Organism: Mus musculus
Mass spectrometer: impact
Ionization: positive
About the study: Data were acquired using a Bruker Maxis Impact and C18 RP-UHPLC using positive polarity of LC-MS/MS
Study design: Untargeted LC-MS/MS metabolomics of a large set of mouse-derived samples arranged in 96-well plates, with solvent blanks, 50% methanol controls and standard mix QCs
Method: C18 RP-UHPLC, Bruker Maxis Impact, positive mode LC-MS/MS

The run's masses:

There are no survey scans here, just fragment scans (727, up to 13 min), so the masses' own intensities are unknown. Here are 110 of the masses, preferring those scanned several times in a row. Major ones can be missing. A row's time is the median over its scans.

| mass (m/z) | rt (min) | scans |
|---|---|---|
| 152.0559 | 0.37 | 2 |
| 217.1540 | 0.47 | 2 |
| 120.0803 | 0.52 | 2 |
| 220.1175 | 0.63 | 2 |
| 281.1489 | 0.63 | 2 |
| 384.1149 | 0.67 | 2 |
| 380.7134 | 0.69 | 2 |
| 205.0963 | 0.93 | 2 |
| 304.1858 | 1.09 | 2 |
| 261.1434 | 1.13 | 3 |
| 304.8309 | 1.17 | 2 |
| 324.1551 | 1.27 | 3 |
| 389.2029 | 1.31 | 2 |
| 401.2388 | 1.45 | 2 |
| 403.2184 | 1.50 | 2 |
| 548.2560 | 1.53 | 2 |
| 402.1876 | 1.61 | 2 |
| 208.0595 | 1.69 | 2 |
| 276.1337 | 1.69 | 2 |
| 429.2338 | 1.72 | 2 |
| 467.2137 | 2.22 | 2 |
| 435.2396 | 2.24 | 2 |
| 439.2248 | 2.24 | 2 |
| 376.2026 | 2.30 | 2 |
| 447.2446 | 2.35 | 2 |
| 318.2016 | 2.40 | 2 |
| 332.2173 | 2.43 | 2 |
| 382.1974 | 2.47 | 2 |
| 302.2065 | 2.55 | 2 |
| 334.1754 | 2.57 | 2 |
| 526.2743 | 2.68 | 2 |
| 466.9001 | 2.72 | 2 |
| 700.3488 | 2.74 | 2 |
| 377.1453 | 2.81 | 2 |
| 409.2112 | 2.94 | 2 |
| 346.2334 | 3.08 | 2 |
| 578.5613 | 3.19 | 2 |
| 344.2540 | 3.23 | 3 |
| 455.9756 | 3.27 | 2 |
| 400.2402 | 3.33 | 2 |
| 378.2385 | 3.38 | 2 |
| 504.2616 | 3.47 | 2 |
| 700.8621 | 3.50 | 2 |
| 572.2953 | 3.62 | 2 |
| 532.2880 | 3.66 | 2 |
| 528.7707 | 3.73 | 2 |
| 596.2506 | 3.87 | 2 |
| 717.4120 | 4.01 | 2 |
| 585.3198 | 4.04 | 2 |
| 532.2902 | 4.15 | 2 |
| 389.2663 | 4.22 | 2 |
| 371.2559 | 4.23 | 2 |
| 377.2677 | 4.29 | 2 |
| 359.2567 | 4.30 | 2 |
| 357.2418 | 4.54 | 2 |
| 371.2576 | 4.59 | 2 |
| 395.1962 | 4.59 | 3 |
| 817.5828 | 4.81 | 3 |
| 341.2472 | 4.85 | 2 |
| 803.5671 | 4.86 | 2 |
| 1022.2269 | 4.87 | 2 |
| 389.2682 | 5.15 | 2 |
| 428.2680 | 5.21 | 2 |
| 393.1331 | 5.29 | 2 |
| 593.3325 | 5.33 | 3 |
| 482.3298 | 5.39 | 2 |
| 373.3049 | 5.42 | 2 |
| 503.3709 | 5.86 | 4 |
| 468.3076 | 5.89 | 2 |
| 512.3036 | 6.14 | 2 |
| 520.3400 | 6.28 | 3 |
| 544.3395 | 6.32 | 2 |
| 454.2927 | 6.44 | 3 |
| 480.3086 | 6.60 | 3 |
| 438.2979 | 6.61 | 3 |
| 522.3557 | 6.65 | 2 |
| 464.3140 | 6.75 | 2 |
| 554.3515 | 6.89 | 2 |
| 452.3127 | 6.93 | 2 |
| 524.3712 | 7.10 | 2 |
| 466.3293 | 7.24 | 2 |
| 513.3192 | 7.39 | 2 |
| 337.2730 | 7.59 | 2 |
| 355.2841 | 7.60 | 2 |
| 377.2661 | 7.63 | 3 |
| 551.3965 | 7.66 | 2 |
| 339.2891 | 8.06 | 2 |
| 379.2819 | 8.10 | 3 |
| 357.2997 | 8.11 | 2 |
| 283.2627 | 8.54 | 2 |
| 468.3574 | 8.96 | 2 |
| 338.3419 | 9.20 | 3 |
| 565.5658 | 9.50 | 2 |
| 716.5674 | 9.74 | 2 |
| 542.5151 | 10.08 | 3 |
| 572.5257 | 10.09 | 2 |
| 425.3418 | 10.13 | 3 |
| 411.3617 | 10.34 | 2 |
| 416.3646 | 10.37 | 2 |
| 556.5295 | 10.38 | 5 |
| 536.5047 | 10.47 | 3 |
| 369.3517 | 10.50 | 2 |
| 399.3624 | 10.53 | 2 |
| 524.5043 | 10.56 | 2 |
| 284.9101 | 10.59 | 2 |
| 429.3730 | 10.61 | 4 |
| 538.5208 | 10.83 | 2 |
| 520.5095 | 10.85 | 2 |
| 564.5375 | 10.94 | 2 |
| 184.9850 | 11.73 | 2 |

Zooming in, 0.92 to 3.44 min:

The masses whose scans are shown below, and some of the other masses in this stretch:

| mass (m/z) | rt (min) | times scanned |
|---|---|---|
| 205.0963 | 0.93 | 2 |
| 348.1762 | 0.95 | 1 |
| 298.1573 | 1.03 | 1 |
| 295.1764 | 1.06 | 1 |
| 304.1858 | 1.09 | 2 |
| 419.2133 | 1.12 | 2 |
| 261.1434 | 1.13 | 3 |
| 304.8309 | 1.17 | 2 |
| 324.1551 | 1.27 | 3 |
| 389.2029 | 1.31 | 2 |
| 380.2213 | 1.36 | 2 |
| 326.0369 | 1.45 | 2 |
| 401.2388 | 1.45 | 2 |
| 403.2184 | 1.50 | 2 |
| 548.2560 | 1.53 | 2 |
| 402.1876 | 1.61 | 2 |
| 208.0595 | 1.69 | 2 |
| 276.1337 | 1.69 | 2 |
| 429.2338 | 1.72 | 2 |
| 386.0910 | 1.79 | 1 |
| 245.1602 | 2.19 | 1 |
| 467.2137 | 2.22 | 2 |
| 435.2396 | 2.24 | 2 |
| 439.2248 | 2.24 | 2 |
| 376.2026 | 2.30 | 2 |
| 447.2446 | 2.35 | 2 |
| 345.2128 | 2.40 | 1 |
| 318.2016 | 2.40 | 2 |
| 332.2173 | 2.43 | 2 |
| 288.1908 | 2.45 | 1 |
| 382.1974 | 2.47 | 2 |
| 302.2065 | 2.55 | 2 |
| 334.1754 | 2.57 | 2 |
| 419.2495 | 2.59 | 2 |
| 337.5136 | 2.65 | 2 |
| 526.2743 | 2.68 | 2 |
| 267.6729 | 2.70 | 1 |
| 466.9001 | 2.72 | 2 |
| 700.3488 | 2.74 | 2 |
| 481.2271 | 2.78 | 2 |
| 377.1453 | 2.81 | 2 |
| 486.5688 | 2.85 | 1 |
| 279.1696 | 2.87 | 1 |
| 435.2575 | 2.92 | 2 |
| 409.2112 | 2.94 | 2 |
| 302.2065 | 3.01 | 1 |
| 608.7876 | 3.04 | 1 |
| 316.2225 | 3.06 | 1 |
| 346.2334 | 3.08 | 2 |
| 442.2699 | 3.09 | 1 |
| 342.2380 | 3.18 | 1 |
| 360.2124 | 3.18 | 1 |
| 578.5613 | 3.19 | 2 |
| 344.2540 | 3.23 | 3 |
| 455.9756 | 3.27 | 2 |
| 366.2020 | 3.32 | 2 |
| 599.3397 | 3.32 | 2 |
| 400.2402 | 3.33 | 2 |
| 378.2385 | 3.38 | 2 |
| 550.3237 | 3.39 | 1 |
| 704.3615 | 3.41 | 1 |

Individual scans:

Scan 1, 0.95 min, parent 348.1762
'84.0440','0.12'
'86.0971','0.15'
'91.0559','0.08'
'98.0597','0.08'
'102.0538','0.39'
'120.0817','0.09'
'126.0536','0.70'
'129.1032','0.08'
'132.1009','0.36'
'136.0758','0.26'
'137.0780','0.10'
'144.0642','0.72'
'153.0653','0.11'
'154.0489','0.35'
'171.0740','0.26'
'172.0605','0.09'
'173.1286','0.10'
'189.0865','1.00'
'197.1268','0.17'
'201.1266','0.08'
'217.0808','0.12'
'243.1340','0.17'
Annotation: Likely formula C14H25N3O7 ([M+H]+, ion C14H26N3O7+).
Chance of each structure for C14H25N3O7 [M+H]+: Ser-Glu-Leu, CC(C)CC(NC(=O)C(CCC(=O)O)NC(=O)C(N)CO)C(=O)O 12% | Ser-Glu-Ile, CCC(C)C(NC(=O)C(CCC(=O)O)NC(=O)C(N)CO)C(=O)O 10% | none of these 78%
Peaks: 84.0440: C4H6NO+ | 86.0971: C5H12N+ | 98.0597: C5H8NO+ | 102.0538: C4H8NO2+ | 126.0536: C6H8NO2+ | 132.1009: C6H14NO2+ | 136.0758: C8H10NO+ | 144.0642: C6H10NO3+ | 153.0653: C7H9N2O2+ (loss of C7H17NO5) | 154.0489: C7H8NO3+ (loss of C7H18N2O4) | 172.0605: C7H10NO4+ (loss of C7H16N2O3) | 173.1286: C8H17N2O2+ (loss of C6H9NO5) | 189.0865: C7H13N2O4+ (loss of C7H13NO3) | 197.1268: C10H17N2O2+ (loss of C4H9NO5) | 217.0808: C8H13N2O5+ (loss of C6H13NO2) | 243.1340: C11H19N2O4+ (loss of C3H7NO3)

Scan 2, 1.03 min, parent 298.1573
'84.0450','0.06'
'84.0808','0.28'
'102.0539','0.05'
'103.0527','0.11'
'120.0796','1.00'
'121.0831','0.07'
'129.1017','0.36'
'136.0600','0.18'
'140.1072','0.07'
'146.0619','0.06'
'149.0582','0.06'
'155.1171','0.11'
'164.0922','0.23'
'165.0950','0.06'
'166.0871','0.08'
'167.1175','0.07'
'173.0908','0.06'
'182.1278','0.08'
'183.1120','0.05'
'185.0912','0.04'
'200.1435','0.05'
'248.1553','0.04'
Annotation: Low-mass fragments fit 140.1072 C8H14NO+, 120.0796 C8H10N+, 102.0539 C4H8NO2+, 84.0808 C5H10N+, 84.0450 C4H6NO+. Tentative formulas, best first: C14H24N3O2S+ 0.10.

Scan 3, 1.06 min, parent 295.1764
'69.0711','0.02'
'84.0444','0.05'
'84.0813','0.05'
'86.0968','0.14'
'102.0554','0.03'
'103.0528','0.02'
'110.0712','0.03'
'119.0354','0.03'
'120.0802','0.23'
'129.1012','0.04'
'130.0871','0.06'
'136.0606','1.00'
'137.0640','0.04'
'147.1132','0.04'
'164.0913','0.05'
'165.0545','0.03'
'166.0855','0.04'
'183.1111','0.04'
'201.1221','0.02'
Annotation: Low-mass fragments fit 120.0802 C8H10N+, 86.0968 C5H12N+.

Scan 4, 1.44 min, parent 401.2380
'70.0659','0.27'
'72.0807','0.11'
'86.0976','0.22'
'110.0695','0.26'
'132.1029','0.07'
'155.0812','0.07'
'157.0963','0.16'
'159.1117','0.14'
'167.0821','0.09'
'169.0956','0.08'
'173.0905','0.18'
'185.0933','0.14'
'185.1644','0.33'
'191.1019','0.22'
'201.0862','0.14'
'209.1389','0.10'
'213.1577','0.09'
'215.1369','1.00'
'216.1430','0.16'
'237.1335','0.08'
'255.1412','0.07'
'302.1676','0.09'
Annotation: Tentative composition C18H33N4O6+.
Chance of each structure for C18H32N4O6 [M+H]+: CC(C)C(NC(=O)C1CCCN1C(=O)C(NC(=O)C(N)CO)C(C)C)C(=O)O (in silico) 7% | CC(C)C(N)C(=O)NC(CO)C(=O)N1CCCC1C(=O)NC(C(=O)O)C(C)C (in silico) 4% | none of these 89%
Peaks: 70.0659: C4H8N+ | 72.0807: C4H10N+ | 155.0812: C7H11N2O2+ | 157.0963: C7H13N2O2+ | 159.1117: C7H15N2O2+ | 169.0956: C8H13N2O2+ | 173.0905: C7H13N2O3+ | 185.0933: C11H11N3+• | 185.1644: C10H21N2O+ | 191.1019: C7H15N2O4+ | 201.0862: C8H13N2O4+ | 213.1577: C11H21N2O2+ (loss of C7H12N2O4) | 215.1369: C10H19N2O3+ (loss of C8H14N2O3)

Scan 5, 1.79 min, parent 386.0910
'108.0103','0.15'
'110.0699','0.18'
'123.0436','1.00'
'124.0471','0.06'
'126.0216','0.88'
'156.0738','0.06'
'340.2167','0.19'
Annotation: Not annotated.

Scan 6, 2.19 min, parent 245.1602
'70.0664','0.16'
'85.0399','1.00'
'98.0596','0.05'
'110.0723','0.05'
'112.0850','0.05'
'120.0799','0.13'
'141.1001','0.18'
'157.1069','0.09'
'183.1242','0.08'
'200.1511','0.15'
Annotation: Tentative composition C10H21N4O3+. This spectrum alone may not be enough to confirm it.
Chance of each structure for C10H20N4O3 [M+H]+: C4:0 N-Acyl Arginine, CCCC(=O)NC(CCCNC(=N)N)C(=O)O (in silico) 12% | none of these 88%
Peaks: 85.0399: C3H5N2O+ (loss of C7H16N2O2) | 98.0596: C5H8NO+ (loss of C5H13N3O2) | 120.0799: C8H10N+ | 157.1069: C6H13N4O+ (loss of C4H8O2) | 183.1242: C8H15N4O+ (loss of C2H6O2)

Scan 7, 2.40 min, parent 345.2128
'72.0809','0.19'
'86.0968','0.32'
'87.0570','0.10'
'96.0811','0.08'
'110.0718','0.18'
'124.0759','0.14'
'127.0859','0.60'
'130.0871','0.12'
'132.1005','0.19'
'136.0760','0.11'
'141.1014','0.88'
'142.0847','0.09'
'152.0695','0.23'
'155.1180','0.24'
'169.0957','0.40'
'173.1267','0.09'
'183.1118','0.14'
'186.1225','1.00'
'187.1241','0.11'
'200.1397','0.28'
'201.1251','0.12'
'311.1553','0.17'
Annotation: Likely formula C15H28N4O5 ([M+H]+, ion C15H29N4O5+).
Chance of each structure for C15H28N4O5 [M+H]+: Asn-Val-Leu, CC(C)CC(NC(=O)C(NC(=O)C(N)CC(N)=O)C(C)C)C(=O)O 19% | Asn-Val-Ile, CCC(C)C(NC(=O)C(NC(=O)C(N)CC(N)=O)C(C)C)C(=O)O 5% | none of these 76%
Peaks: 72.0809: C4H10N+ | 86.0968: C5H12N+ | 96.0811: C6H10N+ | 124.0759: C7H10NO+ | 127.0859: C6H11N2O+ | 132.1005: C6H14NO2+ | 136.0760: C8H10NO+ | 141.1014: C7H13N2O+ | 152.0695: C8H10NO2+ (loss of C7H19N3O3) | 155.1180: C8H15N2O+ (loss of C7H14N2O4) | 169.0957: C8H13N2O2+ (loss of C7H16N2O3) | 173.1267: C8H17N2O2+ (loss of C7H12N2O3) | 183.1118: C9H15N2O2+ (loss of C6H14N2O3) | 186.1225: C8H16N3O2+ (loss of C7H13NO3) | 201.1251: C12H15N3+•

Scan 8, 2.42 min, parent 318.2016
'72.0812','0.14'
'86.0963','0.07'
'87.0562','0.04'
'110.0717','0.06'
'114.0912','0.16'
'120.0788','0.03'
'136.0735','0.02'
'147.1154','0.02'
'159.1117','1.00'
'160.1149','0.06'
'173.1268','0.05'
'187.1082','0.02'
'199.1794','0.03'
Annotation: Likely formula C14H27N3O5 ([M+H]+, ion C14H28N3O5+). Class: Carboxylic acids and derivatives.
Chance of each structure for C14H27N3O5 [M+H]+: Ser-Val-Leu, CC(C)CC(NC(=O)C(NC(=O)C(N)CO)C(C)C)C(=O)O 14% | Ser-Val-Ile, CCC(C)C(NC(=O)C(NC(=O)C(N)CO)C(C)C)C(=O)O 7% | none of these 79%
Peaks: 72.0812: C4H10N+ | 86.0963: C5H12N+ | 110.0717: C5H8N3+ | 114.0912: C6H12NO+ | 159.1117: C7H15N2O2+ (loss of C7H13NO3) | 173.1268: C8H17N2O2+ (loss of C6H11NO3)

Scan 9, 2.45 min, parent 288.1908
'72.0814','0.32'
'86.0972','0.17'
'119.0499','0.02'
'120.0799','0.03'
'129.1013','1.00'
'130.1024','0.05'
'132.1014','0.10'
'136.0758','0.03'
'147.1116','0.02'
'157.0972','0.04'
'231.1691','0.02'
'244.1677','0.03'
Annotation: Likely formula C13H25N3O4 ([M+H]+, ion C13H26N3O4+).
Chance of each structure for C13H25N3O4 [M+H]+: Gly-Val-Leu, CC(C)CC(NC(=O)C(NC(=O)CN)C(C)C)C(=O)O 32% | Gly-Val-Ile, CCC(C)C(NC(=O)C(NC(=O)CN)C(C)C)C(=O)O 7% | none of these 61%
Peaks: 72.0814: C4H10N+ | 129.1013: C6H13N2O+ (loss of C7H13NO3) | 132.1014: C6H14NO2+ (loss of C7H12N2O2) | 157.0972: C7H13N2O2+ (loss of C6H13NO2)

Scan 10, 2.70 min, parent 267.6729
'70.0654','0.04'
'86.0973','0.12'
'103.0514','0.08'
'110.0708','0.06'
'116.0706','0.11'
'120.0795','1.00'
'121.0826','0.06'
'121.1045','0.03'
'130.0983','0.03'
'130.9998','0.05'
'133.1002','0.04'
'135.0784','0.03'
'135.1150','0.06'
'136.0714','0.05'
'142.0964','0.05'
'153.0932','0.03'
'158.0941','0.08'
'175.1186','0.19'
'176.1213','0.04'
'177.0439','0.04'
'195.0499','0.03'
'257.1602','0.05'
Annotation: Unassigned.

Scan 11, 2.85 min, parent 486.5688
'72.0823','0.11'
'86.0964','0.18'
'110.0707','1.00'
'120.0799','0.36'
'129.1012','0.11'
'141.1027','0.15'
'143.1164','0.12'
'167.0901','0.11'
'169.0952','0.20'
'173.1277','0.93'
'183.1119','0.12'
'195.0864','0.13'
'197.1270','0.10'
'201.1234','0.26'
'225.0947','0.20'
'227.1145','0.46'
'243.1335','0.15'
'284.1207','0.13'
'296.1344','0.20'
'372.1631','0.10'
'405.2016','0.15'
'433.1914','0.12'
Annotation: Low-mass fragments fit 141.1027 C7H13N2O+, 120.0799 C8H10N+, 86.0964 C5H12N+.

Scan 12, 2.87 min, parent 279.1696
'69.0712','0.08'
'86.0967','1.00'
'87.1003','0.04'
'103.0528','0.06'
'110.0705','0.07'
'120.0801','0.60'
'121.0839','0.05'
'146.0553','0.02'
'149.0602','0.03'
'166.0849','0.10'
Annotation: [M+H]+, C15H22N2O3, CC(C)CC(N)C(=O)NC(Cc1ccccc1)C(=O)O, H-Leu-Phe-OH [level 2] Stereochemistry is not determined.
Peaks: 86.0967: C5H12N+ (loss of C10H11NO3) | 120.0801: C8H10N+ (loss of C7H13NO3) | 166.0849: C9H12NO2+ (loss of C6H11NO)

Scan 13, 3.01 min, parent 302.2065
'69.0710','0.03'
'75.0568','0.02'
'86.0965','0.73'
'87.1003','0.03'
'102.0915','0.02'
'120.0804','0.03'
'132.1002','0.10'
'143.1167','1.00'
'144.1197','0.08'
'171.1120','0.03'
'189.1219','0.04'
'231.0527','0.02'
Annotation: Likely formula C14H27N3O4 ([M+H]+, ion C14H28N3O4+).
Chance of each structure for C14H27N3O4 [M+H]+: Gly-Ile-Ile, CCC(C)C(NC(=O)C(NC(=O)CN)C(C)CC)C(=O)O 17% | Gly-Leu-Ile, CCC(C)C(NC(=O)C(CC(C)C)NC(=O)CN)C(=O)O 5% | Gly-Ile-Leu, CCC(C)C(NC(=O)CN)C(=O)NC(CC(C)C)C(=O)O 4% | none of these 74%
Peaks: 86.0965: C5H12N+ | 143.1167: C7H15N2O+ (loss of C7H13NO3) | 189.1219: C8H17N2O3+ (loss of C6H11NO)

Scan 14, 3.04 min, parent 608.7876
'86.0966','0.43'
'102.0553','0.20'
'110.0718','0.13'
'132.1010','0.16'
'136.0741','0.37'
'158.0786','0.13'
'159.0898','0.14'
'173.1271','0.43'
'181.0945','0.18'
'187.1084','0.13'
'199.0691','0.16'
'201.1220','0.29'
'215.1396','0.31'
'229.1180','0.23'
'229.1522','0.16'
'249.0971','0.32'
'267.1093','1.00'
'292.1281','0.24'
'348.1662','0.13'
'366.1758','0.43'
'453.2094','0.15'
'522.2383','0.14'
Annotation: Low-mass fragments fit 102.0553 C4H8NO2+, 86.0966 C5H12N+.

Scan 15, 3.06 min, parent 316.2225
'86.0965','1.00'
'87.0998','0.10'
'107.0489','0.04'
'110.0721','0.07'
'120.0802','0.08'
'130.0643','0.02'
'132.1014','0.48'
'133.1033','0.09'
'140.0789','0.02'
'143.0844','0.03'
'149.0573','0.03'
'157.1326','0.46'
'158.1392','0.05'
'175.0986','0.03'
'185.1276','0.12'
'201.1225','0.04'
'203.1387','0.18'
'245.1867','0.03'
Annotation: Likely formula C15H29N3O4 ([M+H]+, ion C15H30N3O4+).
Chance of each structure for C15H29N3O4 [M+H]+: Leu-Ala-Leu, CC(C)CC(N)C(=O)NC(C)C(=O)NC(CC(C)C)C(=O)O 13% | none of these 87%
Peaks: 86.0965: C5H12N+ | 107.0489: C7H7O+ | 120.0802: C8H10N+ | 132.1014: C6H14NO2+ (loss of C9H16N2O2) | 157.1326: C8H17N2O+ (loss of C7H13NO3) | 185.1276: C9H17N2O2+ (loss of C6H13NO2) | 203.1387: C9H19N2O3+ (loss of C6H11NO)

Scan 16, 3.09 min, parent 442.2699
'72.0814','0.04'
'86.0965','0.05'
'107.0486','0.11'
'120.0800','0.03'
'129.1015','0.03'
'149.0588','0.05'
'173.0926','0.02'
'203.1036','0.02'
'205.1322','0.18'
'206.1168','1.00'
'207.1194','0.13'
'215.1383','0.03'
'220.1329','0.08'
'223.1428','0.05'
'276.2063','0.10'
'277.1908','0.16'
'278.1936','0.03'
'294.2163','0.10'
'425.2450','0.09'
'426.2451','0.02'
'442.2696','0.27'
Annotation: Likely formula C25H35N3O4 ([M+H]+, ion C25H36N3O4+).
Chance of each structure for C25H35N3O4 [M+H]+: NCCCCN(CCCNC(=O)CCc1ccc(O)cc1)C(=O)CCc1ccc(O)cc1 (in silico) 11% | O=C(CCc1ccc(O)cc1)NCCCCNCCCNC(=O)CCc1ccc(O)cc1 (in silico) 5% | none of these 84%
Peaks: 72.0814: C4H10N+ | 86.0965: C5H12N+ | 107.0486: C7H7O+ | 149.0588: C9H9O2+ | 205.1322: C12H17N2O+ | 206.1168: C12H16NO2+ | 220.1329: C13H18NO2+ | 223.1428: C12H19N2O2+ | 276.2063: C16H26N3O+ (loss of C9H10O3) | 277.1908: C16H25N2O2+ (loss of C9H11NO2) | 294.2163: C16H28N3O2+ (loss of C9H8O2) | 442.2696: precursor

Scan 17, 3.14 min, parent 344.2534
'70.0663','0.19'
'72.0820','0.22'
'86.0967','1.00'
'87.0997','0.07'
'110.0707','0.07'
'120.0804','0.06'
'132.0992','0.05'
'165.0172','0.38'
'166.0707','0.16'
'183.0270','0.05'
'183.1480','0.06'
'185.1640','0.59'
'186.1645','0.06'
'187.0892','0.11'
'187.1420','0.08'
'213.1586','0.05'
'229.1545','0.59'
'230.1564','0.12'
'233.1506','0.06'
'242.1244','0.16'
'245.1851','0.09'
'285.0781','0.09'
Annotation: Likely formula C17H33N3O4 ([M+H]+, ion C17H34N3O4+).
Peaks: 86.0967: C5H12N+ | 110.0707: C5H8N3+ | 120.0804: C8H10N+ | 165.0172: C8H5O4+ | 183.1480: C10H19N2O+ (loss of C7H15NO3) | 185.1640: C10H21N2O+ (loss of C7H13NO3) | 213.1586: C11H21N2O2+ (loss of C6H13NO2) | 229.1545: C11H21N2O3+ (loss of C6H13NO) | 242.1244: C11H18N2O4+• | 245.1851: C12H25N2O3+ (loss of C5H9NO)

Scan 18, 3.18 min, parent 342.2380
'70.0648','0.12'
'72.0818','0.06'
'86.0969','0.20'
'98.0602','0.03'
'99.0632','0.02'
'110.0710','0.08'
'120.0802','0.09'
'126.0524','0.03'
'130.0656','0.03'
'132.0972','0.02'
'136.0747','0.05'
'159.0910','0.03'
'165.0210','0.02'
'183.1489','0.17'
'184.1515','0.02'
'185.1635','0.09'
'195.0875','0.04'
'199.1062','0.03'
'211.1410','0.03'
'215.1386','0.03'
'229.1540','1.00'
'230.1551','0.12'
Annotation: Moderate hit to diprotin A, CCC(C)C(N)C(=O)N1CCCC1C(=O)NC(C(=O)O)C(C)CC; C17H31N3O4 as [M+H]+. The formula is firmer than the structure.
Peaks: 70.0648: C4H8N+ | 86.0969: C5H12N+ | 98.0602: C5H8NO+ | 183.1489: C10H19N2O+ (loss of C7H13NO3) | 229.1540: C11H21N2O3+ (loss of C6H11NO)

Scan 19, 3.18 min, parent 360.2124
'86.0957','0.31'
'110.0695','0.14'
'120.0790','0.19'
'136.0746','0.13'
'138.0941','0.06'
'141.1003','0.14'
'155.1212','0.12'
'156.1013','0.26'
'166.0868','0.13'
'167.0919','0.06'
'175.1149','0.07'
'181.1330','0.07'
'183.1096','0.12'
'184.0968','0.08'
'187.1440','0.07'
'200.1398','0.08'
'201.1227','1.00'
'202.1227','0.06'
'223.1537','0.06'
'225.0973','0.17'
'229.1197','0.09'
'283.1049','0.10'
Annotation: Likely formula C16H29N3O6 ([M+H]+, ion C16H30N3O6+).
Peaks: 86.0957: C5H12N+ | 136.0746: C8H10NO+ | 156.1013: C8H14NO2+ | 181.1330: C10H17N2O+ (loss of C6H13NO5) | 184.0968: C9H14NO3+ (loss of C7H16N2O3) | 187.1440: C9H19N2O2+ (loss of C7H11NO4) | 201.1227: C9H17N2O3+ (loss of C7H13NO3) | 202.1227: C13H16NO+ | 223.1537: C10H23O5+ (loss of C6H7N3O) | 225.0973: C11H15NO4+•

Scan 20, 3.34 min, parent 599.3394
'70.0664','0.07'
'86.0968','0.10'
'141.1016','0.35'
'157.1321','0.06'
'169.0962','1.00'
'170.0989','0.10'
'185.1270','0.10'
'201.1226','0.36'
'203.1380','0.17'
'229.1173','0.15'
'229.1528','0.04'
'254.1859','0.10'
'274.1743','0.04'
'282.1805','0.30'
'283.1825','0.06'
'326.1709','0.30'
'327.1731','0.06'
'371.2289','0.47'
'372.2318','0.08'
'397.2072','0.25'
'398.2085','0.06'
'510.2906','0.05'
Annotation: Likely formula C27H46N6O9 ([M+H]+, ion C27H47N6O9+).
Peaks: 86.0968: C5H12N+ | 141.1016: C7H13N2O+ | 157.1321: C8H17N2O+ | 169.0962: C8H13N2O2+ | 185.1270: C9H17N2O2+ | 201.1226: C9H17N2O3+ | 203.1380: C9H19N2O3+ | 229.1528: C11H21N2O3+ | 254.1859: C13H24N3O2+ | 274.1743: C12H24N3O4+ | 282.1805: C14H24N3O3+ | 326.1709: C15H24N3O5+ | 397.2072: C18H29N4O6+ | 510.2906: C24H40N5O7+ (loss of C3H7NO2)

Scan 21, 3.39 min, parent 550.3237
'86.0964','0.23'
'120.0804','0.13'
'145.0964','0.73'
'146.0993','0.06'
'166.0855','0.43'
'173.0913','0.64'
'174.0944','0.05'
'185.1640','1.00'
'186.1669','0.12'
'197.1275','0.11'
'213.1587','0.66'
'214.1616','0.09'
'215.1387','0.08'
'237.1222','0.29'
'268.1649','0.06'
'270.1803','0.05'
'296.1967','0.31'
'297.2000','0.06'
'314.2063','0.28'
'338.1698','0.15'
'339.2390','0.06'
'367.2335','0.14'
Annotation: Likely formula C27H43N5O7 ([M+H]+, ion C27H44N5O7+).
Chance of each structure for C27H43N5O7 [M+H]+: CC(C)CC(NC(=O)C(N)C(C)C)C(=O)NC(C(=O)NC(C)C(=O)NC(Cc1ccccc1)C(=O)O)C(C)O (in silico) 14% | none of these 86%
Peaks: 86.0964: C5H12N+ | 120.0804: C8H10N+ | 145.0964: C6H13N2O2+ | 166.0855: C9H12NO2+ | 173.0913: C7H13N2O3+ | 185.1640: C10H21N2O+ | 197.1275: C10H17N2O2+ | 213.1587: C11H21N2O2+ | 215.1387: C10H19N2O3+ | 237.1222: C12H17N2O3+ | 268.1649: C13H22N3O3+ | 270.1803: C13H24N3O3+ | 296.1967: C15H26N3O3+ | 314.2063: C15H28N3O4+ | 338.1698: C16H24N3O5+ | 367.2335: C18H31N4O4+ (loss of C9H13NO3)

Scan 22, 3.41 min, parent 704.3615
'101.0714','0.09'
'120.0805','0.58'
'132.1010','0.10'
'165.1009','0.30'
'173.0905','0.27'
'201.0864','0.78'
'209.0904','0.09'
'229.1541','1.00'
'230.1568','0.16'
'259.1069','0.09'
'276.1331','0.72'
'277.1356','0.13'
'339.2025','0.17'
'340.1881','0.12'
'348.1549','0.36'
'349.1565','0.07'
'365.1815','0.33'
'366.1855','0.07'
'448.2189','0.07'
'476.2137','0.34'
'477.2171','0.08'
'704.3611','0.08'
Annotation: Likely formula C33H49N7O10 ([M+H]+, ion C33H50N7O10+). Class: Polypeptides.
Peaks: 101.0714: C4H9N2O+ | 120.0805: C8H10N+ | 132.1010: C6H14NO2+ | 165.1009: C9H13N2O+ | 173.0905: C7H13N2O3+ | 209.0904: C10H13N2O3+ | 229.1541: C11H21N2O3+ | 259.1069: C14H15N2O3+ | 276.1331: C14H18N3O3+ | 339.2025: C16H27N4O4+ | 476.2137: C22H30N5O7+ | 704.3611: precursor

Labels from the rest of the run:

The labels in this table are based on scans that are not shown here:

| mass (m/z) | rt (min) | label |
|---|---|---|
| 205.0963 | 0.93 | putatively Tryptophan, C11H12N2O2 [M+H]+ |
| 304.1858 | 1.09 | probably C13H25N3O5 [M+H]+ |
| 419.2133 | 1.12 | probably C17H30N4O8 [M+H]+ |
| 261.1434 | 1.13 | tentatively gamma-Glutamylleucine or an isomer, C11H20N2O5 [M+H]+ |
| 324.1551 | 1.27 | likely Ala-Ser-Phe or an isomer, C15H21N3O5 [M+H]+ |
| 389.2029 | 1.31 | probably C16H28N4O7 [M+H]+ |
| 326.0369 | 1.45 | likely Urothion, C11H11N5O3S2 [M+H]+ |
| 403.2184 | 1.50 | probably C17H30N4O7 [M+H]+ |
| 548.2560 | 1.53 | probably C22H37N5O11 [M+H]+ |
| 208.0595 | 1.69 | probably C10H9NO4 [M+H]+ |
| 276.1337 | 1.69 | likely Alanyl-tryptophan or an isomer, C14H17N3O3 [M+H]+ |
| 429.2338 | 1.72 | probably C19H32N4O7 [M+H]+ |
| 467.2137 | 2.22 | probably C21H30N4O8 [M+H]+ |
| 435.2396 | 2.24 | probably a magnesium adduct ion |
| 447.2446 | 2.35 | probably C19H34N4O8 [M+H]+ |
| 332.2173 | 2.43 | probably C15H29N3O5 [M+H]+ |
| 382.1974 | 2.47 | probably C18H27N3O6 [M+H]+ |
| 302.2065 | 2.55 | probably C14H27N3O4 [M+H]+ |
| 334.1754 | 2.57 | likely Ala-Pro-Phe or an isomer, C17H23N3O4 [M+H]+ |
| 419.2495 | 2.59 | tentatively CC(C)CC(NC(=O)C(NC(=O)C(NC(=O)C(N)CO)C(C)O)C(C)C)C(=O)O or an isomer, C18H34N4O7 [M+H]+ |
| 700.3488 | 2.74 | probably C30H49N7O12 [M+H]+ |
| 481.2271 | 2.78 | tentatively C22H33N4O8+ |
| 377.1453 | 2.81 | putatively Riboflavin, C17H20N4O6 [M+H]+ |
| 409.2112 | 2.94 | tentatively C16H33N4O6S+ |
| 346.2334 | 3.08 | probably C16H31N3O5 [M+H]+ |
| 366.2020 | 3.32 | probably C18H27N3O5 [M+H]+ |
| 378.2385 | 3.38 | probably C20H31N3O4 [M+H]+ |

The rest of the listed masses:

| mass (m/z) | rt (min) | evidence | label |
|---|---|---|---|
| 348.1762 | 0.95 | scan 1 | probably C14H25N3O7 [M+H]+ |
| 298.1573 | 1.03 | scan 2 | not assigned |
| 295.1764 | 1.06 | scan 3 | not assigned |
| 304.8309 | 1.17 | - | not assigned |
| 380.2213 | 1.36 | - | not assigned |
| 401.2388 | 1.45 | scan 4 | tentatively C18H33N4O6+ |
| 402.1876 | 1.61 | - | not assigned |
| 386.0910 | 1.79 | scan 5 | not assigned |
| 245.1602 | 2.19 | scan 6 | tentatively C10H21N4O3+ |
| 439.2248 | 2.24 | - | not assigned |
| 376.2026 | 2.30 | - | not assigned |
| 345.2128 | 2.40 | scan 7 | probably C15H28N4O5 [M+H]+ |
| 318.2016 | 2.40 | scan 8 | probably C14H27N3O5 [M+H]+ |
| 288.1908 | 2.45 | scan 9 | probably C13H25N3O4 [M+H]+ |
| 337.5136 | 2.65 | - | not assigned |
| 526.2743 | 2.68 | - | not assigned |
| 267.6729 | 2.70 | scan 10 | not assigned |
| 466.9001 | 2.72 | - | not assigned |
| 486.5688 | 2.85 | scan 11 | not assigned |
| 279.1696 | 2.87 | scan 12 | putatively H-Leu-Phe-OH or an isomer, C15H22N2O3 [M+H]+ |
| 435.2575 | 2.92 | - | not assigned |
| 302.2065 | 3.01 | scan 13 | probably C14H27N3O4 [M+H]+ |
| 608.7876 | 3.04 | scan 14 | not assigned |
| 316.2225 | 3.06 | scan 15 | probably C15H29N3O4 [M+H]+ |
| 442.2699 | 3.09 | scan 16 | probably C25H35N3O4 [M+H]+ |
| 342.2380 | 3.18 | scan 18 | tentatively diprotin A or an isomer, C17H31N3O4 [M+H]+ |
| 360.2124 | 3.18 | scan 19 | probably C16H29N3O6 [M+H]+ |
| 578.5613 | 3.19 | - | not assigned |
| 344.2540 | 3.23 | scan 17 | probably C17H33N3O4 [M+H]+ |
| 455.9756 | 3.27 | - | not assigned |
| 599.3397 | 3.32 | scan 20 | probably C27H46N6O9 [M+H]+ |
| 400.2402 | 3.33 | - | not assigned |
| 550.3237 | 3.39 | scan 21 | probably C27H43N5O7 [M+H]+ |
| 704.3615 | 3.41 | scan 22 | probably C33H49N7O10 [M+H]+ |